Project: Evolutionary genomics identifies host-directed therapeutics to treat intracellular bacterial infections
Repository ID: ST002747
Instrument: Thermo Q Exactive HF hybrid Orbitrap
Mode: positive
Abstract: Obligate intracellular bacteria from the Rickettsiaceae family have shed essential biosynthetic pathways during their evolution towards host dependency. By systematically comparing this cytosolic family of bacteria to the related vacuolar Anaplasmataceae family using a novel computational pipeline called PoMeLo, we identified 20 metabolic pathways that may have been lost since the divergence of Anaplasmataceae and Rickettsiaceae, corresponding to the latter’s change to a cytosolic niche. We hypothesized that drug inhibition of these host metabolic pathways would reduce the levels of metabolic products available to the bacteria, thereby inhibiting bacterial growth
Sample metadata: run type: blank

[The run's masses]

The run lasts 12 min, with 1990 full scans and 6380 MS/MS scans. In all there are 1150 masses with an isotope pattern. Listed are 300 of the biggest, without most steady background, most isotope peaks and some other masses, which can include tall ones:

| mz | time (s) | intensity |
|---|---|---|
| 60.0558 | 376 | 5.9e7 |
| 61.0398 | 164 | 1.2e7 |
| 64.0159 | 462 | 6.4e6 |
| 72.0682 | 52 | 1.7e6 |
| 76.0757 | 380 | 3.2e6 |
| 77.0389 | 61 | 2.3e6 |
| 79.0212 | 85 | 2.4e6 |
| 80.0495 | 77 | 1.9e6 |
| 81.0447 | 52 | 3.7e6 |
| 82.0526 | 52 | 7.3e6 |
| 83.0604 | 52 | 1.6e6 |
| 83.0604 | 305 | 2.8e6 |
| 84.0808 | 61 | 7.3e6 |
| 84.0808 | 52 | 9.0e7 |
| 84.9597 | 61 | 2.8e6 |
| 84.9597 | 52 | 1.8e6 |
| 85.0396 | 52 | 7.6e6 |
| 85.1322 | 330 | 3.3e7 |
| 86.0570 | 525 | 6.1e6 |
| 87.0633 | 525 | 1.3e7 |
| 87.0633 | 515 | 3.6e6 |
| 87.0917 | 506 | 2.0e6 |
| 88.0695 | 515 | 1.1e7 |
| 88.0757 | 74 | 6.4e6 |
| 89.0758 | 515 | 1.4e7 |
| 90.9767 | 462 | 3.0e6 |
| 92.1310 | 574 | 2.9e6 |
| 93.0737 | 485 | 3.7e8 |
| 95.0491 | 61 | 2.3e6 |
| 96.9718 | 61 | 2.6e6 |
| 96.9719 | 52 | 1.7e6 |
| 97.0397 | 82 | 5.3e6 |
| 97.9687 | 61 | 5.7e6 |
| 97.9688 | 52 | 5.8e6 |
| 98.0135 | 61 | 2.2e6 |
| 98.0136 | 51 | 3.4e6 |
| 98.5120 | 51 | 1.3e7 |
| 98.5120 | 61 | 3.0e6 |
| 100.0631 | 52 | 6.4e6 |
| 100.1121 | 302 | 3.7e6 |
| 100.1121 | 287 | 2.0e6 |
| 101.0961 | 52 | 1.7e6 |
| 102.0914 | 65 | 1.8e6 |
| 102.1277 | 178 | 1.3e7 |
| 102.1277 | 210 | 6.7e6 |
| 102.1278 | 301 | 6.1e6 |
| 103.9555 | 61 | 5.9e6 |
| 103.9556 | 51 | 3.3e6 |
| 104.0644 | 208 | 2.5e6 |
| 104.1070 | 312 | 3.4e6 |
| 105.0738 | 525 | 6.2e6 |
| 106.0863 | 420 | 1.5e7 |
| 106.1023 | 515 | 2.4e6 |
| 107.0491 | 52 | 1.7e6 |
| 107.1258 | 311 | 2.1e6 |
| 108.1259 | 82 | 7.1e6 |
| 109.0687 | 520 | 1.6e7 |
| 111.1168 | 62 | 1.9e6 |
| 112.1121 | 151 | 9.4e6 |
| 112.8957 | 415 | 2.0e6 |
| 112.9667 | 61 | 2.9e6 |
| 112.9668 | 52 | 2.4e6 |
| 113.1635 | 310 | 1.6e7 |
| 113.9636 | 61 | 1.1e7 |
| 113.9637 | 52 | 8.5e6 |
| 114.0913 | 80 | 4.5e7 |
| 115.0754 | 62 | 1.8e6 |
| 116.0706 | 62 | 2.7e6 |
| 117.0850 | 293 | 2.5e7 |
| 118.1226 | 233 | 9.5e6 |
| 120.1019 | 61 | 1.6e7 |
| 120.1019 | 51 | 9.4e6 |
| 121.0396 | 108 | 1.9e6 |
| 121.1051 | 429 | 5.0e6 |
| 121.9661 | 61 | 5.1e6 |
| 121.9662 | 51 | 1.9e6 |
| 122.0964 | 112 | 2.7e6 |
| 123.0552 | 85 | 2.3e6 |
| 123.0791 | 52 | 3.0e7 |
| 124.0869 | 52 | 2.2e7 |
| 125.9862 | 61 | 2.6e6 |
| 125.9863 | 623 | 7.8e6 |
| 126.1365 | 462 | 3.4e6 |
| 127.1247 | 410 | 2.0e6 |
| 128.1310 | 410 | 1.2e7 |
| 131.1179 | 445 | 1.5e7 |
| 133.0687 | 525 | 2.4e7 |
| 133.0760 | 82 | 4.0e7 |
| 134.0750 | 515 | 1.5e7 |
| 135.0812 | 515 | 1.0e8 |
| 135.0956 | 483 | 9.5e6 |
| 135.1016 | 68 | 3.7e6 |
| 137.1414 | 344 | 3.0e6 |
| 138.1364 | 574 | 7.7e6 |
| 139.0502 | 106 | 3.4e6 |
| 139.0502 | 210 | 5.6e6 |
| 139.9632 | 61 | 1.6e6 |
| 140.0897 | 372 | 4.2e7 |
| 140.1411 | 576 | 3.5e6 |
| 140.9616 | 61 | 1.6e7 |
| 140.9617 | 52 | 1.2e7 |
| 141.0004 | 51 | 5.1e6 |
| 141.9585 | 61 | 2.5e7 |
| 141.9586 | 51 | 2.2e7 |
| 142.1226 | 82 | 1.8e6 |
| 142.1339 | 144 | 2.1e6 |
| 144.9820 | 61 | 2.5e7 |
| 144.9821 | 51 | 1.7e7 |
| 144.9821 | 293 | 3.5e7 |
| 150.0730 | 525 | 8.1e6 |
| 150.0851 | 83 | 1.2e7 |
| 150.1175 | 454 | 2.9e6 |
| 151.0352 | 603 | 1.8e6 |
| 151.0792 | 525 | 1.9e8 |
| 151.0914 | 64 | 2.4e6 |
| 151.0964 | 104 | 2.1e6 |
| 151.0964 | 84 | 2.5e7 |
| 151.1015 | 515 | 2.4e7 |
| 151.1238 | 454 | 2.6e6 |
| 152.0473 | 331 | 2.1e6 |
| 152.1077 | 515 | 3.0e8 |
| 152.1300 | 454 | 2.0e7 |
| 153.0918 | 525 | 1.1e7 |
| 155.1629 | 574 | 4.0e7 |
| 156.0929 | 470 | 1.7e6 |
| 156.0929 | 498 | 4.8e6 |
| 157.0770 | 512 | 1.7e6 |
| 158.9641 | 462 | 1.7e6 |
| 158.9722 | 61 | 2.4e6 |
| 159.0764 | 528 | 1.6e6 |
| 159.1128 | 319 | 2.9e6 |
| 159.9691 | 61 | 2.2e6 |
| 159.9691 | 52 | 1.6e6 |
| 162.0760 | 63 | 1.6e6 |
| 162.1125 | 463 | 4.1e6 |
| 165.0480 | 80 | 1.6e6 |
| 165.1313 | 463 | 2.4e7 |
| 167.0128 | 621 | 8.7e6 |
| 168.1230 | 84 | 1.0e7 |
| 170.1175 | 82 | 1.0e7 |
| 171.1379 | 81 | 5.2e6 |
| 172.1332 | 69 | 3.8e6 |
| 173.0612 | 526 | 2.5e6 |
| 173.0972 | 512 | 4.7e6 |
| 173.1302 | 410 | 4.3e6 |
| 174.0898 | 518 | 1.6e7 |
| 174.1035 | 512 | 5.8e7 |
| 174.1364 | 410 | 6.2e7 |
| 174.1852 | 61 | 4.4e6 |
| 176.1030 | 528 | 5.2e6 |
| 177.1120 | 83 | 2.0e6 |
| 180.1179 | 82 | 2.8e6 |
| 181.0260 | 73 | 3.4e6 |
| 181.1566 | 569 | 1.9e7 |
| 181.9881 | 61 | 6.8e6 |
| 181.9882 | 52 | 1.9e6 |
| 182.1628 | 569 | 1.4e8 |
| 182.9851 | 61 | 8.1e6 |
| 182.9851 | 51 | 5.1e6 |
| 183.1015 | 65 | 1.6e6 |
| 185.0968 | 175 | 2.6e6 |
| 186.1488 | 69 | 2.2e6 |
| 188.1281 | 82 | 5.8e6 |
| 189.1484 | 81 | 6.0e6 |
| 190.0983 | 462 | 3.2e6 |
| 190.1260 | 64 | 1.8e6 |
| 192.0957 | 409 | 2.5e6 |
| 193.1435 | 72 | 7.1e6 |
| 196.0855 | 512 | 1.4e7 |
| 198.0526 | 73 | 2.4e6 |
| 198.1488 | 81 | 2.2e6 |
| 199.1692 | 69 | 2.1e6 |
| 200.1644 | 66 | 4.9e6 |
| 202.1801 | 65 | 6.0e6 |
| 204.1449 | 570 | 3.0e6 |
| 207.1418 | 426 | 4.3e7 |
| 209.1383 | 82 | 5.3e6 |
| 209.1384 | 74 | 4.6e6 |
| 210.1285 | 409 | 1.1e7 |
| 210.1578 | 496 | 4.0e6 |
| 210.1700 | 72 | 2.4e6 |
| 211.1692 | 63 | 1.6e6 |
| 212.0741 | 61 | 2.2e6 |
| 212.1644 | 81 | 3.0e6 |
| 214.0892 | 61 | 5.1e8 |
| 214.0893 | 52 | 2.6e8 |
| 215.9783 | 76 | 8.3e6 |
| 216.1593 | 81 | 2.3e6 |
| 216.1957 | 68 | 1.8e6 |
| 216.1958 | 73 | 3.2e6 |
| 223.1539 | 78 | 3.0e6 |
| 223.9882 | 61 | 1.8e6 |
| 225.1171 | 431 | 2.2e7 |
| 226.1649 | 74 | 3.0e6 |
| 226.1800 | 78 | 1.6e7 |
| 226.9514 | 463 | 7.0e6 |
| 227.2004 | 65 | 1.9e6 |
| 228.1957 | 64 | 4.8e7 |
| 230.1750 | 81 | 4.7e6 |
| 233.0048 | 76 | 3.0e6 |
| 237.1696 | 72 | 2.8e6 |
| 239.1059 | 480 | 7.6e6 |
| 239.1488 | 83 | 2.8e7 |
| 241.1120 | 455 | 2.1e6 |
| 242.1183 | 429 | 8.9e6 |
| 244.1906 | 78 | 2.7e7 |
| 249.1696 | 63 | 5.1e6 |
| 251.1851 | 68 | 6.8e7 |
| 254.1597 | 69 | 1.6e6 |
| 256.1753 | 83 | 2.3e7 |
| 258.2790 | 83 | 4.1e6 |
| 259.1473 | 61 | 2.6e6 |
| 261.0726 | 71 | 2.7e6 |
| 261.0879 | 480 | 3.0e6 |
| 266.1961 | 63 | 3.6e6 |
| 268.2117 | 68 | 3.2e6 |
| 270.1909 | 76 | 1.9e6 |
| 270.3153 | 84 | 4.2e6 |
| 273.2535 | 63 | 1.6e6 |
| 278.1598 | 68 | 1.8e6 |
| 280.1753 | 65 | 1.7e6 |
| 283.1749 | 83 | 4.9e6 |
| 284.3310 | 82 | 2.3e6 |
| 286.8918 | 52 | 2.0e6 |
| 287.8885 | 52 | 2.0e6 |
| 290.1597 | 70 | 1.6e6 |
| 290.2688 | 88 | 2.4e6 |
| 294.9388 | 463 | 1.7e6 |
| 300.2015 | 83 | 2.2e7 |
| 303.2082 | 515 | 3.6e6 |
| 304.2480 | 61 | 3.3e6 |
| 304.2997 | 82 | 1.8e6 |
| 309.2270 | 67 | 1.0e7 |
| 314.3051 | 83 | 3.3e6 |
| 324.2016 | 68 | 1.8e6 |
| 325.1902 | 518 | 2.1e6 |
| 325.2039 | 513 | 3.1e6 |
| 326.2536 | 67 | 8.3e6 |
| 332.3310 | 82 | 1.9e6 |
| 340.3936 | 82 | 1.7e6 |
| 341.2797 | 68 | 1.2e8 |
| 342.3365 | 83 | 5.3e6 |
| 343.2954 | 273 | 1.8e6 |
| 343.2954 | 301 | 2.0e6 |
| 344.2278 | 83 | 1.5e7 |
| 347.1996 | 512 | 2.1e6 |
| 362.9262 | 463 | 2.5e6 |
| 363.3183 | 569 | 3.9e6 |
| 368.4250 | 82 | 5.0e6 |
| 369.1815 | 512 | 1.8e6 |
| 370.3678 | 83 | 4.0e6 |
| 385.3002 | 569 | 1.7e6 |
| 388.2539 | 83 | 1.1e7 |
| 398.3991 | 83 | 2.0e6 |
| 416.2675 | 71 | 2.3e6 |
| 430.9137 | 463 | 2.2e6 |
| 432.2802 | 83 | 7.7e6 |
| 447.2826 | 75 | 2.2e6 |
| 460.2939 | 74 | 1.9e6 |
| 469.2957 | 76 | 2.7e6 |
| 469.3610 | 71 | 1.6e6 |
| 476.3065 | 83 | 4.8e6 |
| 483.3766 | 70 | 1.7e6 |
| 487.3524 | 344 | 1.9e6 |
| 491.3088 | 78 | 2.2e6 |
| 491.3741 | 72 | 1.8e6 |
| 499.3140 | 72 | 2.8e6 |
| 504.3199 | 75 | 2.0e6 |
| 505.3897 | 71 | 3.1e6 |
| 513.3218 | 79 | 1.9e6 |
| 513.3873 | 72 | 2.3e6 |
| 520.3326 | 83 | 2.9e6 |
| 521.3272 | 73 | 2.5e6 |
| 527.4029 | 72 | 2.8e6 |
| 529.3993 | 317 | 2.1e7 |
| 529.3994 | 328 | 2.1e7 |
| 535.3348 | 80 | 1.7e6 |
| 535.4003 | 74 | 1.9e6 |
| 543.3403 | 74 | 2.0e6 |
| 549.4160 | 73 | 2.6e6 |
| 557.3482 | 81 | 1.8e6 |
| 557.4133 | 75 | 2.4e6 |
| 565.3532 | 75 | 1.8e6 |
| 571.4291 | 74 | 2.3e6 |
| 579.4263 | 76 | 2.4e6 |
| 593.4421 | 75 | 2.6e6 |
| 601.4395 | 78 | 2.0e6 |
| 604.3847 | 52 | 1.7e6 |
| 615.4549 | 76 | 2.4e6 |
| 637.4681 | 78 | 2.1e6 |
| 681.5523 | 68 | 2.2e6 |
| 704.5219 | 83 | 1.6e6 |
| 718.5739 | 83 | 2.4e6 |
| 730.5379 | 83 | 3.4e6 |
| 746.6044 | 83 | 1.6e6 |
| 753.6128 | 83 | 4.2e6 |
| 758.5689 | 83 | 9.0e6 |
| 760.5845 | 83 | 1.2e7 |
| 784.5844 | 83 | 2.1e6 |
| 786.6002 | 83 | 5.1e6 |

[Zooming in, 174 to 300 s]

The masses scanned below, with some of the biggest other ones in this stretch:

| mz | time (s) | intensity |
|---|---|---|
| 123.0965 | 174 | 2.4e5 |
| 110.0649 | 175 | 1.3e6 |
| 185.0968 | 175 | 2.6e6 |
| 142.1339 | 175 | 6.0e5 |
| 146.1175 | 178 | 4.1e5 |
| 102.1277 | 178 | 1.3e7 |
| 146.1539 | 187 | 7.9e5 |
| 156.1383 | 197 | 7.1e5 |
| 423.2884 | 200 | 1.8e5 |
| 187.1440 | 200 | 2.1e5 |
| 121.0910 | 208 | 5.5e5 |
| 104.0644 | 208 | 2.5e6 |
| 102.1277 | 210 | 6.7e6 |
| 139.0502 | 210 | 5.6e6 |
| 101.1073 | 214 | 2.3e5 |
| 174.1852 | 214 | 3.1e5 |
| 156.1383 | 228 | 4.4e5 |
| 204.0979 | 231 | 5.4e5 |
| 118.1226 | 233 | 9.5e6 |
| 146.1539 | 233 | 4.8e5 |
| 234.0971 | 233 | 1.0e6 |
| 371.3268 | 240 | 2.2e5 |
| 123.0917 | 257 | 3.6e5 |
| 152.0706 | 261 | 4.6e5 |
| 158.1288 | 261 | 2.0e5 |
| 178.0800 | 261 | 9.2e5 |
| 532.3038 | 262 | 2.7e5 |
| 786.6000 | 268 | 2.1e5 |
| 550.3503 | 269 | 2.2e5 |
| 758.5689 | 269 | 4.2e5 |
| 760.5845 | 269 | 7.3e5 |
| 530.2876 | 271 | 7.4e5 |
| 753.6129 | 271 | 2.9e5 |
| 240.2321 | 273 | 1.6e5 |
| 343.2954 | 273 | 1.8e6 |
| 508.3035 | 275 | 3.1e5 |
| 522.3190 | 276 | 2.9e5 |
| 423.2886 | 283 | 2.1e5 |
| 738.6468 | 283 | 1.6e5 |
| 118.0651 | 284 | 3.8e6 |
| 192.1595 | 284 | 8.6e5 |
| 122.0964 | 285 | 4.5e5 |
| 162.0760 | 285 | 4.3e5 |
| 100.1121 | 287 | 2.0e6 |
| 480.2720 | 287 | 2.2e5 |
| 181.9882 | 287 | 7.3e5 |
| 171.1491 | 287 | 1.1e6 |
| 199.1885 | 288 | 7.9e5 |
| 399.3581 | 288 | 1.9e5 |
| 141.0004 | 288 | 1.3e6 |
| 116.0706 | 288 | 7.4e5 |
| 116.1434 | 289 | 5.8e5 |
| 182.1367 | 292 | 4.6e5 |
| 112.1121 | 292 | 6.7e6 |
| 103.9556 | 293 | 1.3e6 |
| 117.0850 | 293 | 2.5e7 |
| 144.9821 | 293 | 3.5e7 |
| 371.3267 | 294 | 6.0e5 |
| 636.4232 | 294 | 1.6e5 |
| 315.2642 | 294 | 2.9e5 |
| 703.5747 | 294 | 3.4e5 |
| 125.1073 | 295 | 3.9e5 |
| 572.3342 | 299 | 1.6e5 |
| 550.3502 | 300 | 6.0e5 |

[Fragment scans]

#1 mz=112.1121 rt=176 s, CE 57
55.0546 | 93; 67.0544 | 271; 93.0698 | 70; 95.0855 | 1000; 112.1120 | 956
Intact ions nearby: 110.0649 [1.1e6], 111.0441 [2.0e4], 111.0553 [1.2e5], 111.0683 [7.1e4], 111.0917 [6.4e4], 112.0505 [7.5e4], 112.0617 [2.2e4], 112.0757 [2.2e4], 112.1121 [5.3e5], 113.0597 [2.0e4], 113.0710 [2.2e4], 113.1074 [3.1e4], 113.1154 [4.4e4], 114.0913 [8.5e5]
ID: The ion is C7H14N+. (p = 1.00)

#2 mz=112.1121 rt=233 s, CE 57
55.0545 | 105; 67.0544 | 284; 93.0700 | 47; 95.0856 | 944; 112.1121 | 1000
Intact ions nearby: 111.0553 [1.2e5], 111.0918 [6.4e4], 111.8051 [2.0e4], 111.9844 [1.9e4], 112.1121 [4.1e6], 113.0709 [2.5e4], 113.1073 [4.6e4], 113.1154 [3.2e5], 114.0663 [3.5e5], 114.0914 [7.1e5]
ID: Assigned product ions: 95.0856 C7H11+, 67.0544 C5H7+, 55.0545 C4H7+. The ion is C7H14N+. (p = 1.00)

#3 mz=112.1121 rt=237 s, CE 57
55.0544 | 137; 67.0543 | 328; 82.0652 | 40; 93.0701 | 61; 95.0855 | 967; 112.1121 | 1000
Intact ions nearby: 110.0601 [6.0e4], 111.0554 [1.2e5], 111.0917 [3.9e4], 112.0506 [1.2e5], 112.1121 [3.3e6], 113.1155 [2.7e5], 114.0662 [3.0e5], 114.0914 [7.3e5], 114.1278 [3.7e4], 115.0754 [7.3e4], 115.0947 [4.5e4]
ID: Assigned ions: 95.0855 C7H11+, 82.0652 C5H8N+, 67.0543 C5H7+, 55.0544 C4H7+. The ion is C7H14N+. (p = 1.00)

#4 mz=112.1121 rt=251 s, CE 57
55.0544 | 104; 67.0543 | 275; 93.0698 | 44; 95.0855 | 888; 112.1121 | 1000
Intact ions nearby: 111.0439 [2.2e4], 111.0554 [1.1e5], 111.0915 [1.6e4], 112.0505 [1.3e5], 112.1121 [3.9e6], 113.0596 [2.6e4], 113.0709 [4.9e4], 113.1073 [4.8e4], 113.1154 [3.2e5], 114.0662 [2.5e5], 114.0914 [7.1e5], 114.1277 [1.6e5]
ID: Assigned product ions: 95.0855 C7H11+, 67.0543 C5H7+. The ion is C7H14N+. (p = 1.00)

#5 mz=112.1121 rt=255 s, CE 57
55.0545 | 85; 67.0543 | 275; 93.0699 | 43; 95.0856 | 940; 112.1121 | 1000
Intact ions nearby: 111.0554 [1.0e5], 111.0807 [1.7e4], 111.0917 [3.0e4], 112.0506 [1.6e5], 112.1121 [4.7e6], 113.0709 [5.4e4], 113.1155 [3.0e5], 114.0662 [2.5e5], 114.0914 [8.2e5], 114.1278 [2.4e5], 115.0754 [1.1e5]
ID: The ion is C7H14N+. (p = 1.00)

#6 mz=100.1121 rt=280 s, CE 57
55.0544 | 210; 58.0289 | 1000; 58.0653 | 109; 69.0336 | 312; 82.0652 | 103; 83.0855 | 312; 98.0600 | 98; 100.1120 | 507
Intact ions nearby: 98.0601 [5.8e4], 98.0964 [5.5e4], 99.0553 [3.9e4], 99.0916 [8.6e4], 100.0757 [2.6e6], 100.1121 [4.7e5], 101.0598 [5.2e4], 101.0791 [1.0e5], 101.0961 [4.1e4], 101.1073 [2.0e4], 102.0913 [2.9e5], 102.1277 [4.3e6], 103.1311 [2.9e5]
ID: The ion is C6H14N+. The spectrum may be mixed.

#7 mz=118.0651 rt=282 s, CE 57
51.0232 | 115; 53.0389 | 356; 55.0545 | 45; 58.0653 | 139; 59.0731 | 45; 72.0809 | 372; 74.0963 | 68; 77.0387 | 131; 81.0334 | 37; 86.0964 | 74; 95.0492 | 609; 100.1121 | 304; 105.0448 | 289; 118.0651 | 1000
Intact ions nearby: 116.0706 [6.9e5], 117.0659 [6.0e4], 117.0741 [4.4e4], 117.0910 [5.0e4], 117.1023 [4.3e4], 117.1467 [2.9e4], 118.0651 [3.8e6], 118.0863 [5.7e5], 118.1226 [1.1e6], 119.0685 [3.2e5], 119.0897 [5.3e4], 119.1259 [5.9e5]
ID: Assigned product ions: 77.0387 C6H5+, 53.0389 C4H5+. The ion is C8H8N+.

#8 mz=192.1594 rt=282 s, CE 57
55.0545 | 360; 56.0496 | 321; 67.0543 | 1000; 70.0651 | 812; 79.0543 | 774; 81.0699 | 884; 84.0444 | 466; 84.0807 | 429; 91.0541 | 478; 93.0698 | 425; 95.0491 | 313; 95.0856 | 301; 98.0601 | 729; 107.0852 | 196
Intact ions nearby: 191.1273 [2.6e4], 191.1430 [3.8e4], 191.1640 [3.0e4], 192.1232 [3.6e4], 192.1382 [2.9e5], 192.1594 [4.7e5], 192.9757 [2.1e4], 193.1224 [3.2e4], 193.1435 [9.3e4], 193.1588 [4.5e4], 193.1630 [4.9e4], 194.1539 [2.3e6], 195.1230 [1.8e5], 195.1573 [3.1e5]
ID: The ion is C9H22NO3+. (p = 0.98)

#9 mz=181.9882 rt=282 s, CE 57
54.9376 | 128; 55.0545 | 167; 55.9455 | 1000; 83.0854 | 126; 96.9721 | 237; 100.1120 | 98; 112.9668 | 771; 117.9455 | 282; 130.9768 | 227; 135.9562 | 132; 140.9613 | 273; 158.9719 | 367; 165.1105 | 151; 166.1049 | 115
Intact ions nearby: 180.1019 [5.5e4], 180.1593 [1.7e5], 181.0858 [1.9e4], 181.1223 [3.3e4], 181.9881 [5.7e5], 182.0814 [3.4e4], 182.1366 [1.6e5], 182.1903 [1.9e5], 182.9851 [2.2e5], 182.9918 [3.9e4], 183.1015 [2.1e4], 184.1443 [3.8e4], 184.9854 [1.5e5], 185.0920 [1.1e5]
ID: Likely inorganic or metal-containing ion. (p = 0.80)

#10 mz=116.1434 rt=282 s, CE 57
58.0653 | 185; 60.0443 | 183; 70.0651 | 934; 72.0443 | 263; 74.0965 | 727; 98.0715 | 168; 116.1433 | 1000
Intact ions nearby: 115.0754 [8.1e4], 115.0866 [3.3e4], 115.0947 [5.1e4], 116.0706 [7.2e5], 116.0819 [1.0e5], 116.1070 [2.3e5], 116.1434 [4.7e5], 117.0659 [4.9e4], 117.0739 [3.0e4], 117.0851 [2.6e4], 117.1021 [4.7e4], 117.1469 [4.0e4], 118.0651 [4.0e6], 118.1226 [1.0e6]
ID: Assigned ions: 74.0965 C4H12N+, 58.0653 C3H8N+. C7H18N+; most likely C7H17N as [M+H]+. No structure assigned. The spectrum may be mixed.

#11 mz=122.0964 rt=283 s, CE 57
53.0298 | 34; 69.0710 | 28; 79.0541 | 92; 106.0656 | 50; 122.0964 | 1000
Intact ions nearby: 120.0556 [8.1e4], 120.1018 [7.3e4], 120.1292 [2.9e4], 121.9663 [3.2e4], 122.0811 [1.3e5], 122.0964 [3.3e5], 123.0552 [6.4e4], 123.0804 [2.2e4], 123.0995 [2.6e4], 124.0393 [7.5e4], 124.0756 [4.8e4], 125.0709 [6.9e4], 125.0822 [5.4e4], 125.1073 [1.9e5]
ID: C8H12N+; most likely C8H11N as [M+H]+. No structure assigned. (p = 0.78).
Chance of each structure for C8H11N [M+H]+:
  2,4,6-Trimethylpyridine, Cc1cc(C)nc(C)c1: 37%
  2-ethyl-6-methylpyridine, CCc1cccc(C)n1: 11%
  N,N-Dimethylaniline, CN(C)c1ccccc1: 8%
  something else: 44%

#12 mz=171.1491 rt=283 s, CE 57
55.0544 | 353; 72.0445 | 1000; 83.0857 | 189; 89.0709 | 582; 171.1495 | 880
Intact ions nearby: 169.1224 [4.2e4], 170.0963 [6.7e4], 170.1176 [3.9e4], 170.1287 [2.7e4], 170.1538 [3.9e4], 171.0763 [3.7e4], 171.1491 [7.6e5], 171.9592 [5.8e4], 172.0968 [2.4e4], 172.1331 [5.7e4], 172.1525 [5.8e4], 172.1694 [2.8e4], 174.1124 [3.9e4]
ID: C9H19N2O+; most likely C9H18N2O as [M+H]+. No structure assigned. (p = 0.89).
Chance of each structure for C9H18N2O [M+H]+:
  3-Cyclohexyl-1,1-dimethylurea, CN(C)C(=O)NC1CCCCC1: 28%
  something else: 72%

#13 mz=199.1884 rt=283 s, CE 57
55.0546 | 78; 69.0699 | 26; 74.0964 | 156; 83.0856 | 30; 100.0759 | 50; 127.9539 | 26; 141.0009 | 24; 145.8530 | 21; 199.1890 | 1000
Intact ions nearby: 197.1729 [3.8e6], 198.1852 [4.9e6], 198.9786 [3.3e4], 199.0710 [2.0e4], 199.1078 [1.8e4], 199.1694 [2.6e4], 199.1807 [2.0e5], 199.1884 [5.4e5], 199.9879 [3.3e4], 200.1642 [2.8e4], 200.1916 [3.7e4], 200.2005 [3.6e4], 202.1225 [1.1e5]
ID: Tentatively Azacyclotridecan-2-one, O=C1CCCCCCCCCCCN1 (C12H23NO, [M+H]+). The selected precursor is its M+1 isotope peak. (p = 0.69)

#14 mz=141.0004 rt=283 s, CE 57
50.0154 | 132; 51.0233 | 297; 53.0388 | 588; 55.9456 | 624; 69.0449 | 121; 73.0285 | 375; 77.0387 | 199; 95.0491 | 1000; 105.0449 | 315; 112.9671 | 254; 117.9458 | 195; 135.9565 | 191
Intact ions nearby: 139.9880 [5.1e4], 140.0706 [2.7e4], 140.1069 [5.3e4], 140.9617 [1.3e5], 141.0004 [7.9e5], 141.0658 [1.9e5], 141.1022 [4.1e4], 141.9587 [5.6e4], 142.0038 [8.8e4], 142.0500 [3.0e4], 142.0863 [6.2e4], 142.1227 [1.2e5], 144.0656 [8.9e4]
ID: The ion is C6H5O2S+. Some main peaks are unassigned, so the spectrum may be mixed.

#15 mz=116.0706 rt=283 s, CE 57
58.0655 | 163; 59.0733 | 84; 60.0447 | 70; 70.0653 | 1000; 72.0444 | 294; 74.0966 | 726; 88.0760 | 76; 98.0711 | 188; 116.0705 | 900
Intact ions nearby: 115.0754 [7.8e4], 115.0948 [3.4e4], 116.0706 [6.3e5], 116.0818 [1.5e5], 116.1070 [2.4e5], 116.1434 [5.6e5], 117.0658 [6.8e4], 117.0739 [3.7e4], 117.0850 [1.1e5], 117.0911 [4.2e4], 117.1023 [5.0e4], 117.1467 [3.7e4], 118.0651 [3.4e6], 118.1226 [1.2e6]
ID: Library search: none. No confident formula. Neutral losses: CH2O2 to 70.0653. Small ions: 88.0760 C4H10NO+, 72.0444 C3H6NO+, 70.0653 C4H8N+, 60.0447 C2H6NO+, 58.0655 C3H8N+. Possible markers: 70.0653 (proline immonium). The spectrum may be mixed.

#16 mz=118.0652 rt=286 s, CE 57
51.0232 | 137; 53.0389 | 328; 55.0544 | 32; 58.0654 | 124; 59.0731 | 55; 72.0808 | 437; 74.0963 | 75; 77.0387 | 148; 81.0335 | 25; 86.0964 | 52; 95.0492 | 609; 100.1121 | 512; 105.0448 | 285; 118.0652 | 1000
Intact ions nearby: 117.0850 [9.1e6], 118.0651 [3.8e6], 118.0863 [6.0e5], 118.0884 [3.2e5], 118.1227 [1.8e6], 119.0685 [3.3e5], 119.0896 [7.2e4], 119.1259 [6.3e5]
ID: The ion is C8H8N+.

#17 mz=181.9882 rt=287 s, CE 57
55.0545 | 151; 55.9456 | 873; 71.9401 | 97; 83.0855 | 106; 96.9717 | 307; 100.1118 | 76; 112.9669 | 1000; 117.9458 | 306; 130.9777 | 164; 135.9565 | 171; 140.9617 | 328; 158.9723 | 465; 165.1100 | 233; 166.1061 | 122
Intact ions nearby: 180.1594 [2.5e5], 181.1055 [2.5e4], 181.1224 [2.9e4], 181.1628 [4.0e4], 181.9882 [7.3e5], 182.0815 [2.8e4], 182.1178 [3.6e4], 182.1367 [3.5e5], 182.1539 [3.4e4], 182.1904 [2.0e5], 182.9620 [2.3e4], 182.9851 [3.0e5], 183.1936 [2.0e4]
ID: Likely inorganic or metal-containing ion. (p = 0.80)

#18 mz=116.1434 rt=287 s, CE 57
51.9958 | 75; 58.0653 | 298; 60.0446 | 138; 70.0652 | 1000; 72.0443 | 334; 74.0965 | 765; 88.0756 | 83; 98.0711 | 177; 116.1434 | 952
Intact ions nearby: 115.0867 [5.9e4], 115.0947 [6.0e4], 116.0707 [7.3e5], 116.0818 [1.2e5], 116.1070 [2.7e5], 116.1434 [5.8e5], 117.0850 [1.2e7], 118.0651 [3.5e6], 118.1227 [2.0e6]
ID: C7H18N+; most likely C7H17N as [M+H]+. No structure assigned. The spectrum may be mixed.

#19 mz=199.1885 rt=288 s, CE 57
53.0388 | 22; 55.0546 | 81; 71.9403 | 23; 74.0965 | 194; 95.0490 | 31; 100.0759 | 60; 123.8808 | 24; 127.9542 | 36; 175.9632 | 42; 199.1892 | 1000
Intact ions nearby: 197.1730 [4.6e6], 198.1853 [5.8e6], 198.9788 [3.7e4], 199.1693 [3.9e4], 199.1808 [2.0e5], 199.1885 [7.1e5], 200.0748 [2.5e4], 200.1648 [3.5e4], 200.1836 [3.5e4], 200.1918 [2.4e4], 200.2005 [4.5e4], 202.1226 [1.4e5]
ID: Tentatively Azacyclotridecan-2-one, O=C1CCCCCCCCCCCN1 (C12H23NO, [M+H]+). The selected precursor is its M+1 isotope peak. (p = 0.70)

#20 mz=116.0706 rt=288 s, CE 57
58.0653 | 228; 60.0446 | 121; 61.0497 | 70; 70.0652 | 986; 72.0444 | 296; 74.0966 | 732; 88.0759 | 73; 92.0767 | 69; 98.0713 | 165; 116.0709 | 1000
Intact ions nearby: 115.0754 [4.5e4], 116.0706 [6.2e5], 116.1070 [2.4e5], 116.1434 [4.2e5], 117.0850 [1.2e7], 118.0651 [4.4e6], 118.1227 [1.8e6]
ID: [M+H]+ of C5H9NO2; probably Proline, O=C(O)C1CCCN1 or a near isomer. (p = 0.77) Likely class: Carboxylic acids and derivatives. The spectrum may be mixed.
Chance of each structure for C5H9NO2 [M+H]+:
  Proline, O=C(O)C1CCCN1: 25%
  2-(prop-1-enylamino)acetic acid, CC=CNCC(=O)O: 3%
  something else: 72%

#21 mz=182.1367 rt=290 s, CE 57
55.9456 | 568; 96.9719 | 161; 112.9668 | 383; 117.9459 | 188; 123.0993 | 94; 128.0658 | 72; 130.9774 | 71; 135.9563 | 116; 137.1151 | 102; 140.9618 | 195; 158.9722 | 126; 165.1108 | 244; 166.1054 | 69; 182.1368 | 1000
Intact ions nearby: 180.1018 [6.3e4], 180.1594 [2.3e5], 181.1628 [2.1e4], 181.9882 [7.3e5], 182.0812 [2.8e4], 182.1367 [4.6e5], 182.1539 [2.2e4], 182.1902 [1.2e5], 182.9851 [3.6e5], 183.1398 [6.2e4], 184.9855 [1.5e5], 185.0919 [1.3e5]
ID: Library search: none. No confident formula. Neutral losses: NH3 to 165.1108. The spectrum may be mixed.

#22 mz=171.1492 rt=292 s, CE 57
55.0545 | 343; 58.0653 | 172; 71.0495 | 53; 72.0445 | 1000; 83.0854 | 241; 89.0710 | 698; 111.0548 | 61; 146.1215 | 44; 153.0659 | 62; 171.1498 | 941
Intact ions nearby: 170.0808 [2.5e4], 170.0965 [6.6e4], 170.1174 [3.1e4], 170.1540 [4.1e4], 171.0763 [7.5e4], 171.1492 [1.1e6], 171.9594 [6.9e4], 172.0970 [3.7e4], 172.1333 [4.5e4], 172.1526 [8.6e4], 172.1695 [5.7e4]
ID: C9H19N2O+; most likely C9H18N2O as [M+H]+. No structure assigned. (p = 0.88).
Chance of each structure for C9H18N2O [M+H]+:
  3-Cyclohexyl-1,1-dimethylurea, CN(C)C(=O)NC1CCCCC1: 27%
  something else: 73%

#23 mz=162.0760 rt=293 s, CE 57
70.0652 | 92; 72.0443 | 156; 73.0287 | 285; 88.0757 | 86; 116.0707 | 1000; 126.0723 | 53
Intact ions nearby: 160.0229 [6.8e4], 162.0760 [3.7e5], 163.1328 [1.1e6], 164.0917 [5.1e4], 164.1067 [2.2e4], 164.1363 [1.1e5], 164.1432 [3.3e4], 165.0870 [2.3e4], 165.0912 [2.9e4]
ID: C6H12NO4+; most likely C6H11NO4 as [M+H]+. No structure assigned. (p = 0.90) Likely class: Carboxylic acids and derivatives.

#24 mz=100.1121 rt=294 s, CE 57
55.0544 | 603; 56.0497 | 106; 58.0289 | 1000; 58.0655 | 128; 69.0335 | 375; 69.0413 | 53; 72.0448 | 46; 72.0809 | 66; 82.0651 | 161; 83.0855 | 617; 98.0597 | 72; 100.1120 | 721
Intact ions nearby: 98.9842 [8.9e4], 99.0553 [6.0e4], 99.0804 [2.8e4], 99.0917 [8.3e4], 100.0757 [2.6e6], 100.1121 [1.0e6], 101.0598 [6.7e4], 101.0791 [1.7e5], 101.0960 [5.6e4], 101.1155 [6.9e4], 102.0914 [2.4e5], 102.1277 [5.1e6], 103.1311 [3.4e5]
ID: C6H13N, seen as [M+H]+. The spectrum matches Cyclohexylamine, NC1CCCCC1 (MSI level 2). Compound class: Organic nitrogen compounds > Organonitrogen compounds.

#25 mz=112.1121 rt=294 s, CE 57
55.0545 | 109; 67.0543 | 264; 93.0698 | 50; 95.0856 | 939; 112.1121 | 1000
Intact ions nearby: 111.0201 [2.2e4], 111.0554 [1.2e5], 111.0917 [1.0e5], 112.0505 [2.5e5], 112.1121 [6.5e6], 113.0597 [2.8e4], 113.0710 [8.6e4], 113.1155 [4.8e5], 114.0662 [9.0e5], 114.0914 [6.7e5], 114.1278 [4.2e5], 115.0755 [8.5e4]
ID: Assigned product ions: 95.0856 C7H11+, 67.0543 C5H7+. The ion is C7H14N+. (p = 1.00)

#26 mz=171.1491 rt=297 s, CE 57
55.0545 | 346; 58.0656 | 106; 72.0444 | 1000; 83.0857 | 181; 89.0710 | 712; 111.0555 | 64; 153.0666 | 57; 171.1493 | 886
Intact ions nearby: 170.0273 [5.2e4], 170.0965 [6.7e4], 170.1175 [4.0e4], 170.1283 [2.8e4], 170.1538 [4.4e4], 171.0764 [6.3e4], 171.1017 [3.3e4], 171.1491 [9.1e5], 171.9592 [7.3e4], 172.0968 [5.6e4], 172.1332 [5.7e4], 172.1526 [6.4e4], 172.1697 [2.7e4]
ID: Assigned ions: 89.0710 C3H9N2O+, 72.0444 C3H6NO+, 55.0545 C4H7+. C9H19N2O+; most likely C9H18N2O as [M+H]+. No structure assigned. (p = 0.89).
Chance of each structure for C9H18N2O [M+H]+:
  3-Cyclohexyl-1,1-dimethylurea, CN(C)C(=O)NC1CCCCC1: 28%
  something else: 72%

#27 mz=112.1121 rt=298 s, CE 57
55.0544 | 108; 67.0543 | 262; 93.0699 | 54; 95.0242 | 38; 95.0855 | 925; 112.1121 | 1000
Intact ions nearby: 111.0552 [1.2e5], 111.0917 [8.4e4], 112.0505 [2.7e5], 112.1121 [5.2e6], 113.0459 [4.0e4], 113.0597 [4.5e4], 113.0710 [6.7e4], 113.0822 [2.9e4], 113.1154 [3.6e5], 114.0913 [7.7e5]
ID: Fragment formulas: 95.0855 C7H11+, 67.0543 C5H7+. The ion is C7H14N+. (p = 1.00)

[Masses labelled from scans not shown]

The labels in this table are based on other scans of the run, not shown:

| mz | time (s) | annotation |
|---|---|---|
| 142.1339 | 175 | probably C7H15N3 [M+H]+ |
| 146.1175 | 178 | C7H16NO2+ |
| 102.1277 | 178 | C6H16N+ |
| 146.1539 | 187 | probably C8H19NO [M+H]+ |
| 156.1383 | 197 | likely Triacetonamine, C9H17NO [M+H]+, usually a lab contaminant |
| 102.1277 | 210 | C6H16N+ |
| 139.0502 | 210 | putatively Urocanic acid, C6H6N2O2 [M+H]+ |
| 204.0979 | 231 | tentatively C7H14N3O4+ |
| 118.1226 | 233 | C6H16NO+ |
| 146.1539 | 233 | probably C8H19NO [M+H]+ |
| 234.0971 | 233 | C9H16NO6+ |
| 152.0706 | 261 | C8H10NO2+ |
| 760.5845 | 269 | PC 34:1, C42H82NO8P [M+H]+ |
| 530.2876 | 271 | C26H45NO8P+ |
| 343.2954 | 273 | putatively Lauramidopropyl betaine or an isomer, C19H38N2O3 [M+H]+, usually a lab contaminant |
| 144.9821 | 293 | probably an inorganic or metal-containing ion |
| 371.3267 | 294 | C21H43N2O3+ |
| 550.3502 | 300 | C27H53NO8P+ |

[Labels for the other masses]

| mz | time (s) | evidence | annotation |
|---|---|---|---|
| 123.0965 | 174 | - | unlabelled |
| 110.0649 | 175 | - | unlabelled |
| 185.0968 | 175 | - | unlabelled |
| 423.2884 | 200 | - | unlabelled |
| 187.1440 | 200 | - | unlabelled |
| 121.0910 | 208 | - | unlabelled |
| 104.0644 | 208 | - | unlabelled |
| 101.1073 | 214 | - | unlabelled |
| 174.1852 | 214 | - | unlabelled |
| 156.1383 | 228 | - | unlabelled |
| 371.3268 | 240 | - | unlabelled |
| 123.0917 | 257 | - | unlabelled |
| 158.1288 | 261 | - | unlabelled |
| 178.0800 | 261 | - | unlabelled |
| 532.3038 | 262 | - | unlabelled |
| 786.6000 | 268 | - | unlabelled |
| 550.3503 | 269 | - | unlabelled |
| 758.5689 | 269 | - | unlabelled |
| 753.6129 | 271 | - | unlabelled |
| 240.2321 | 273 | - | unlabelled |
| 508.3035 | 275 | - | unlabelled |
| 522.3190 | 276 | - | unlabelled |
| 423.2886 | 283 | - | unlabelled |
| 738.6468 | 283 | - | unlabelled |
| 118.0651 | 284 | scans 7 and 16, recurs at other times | probably C8H8N+ (perhaps background, or a peak's tail) |
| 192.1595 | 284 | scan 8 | C9H22NO3+ |
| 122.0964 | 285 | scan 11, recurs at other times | probably C8H11N [M+H]+ (perhaps background, or a peak's tail) |
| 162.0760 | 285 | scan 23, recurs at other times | probably C6H11NO4 [M+H]+ (perhaps background, or a peak's tail) |
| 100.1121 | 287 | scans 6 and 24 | putatively Cyclohexylamine, C6H13N [M+H]+, usually a lab contaminant |
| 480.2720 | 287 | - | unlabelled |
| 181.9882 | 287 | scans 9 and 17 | probably an inorganic or metal-containing ion |
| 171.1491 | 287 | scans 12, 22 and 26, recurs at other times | probably C9H18N2O [M+H]+ (perhaps background, or a peak's tail) |
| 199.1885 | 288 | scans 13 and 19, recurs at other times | perhaps an isotope peak of C12H24NO+ (perhaps background, or a peak's tail) |
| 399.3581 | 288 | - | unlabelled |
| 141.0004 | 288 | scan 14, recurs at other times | probably C6H5O2S+ (the spectrum may be mixed) (perhaps background, or a peak's tail) |
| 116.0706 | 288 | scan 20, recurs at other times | likely Proline or an isomer, C5H9NO2 [M+H]+ (the spectrum may be mixed) (perhaps background, or a peak's tail) |
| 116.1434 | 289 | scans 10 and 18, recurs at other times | probably C7H17N [M+H]+ (the spectrum may be mixed) (perhaps background, or a peak's tail) |
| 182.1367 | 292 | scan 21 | unlabelled |
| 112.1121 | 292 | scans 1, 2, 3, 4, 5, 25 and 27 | C7H14N+ |
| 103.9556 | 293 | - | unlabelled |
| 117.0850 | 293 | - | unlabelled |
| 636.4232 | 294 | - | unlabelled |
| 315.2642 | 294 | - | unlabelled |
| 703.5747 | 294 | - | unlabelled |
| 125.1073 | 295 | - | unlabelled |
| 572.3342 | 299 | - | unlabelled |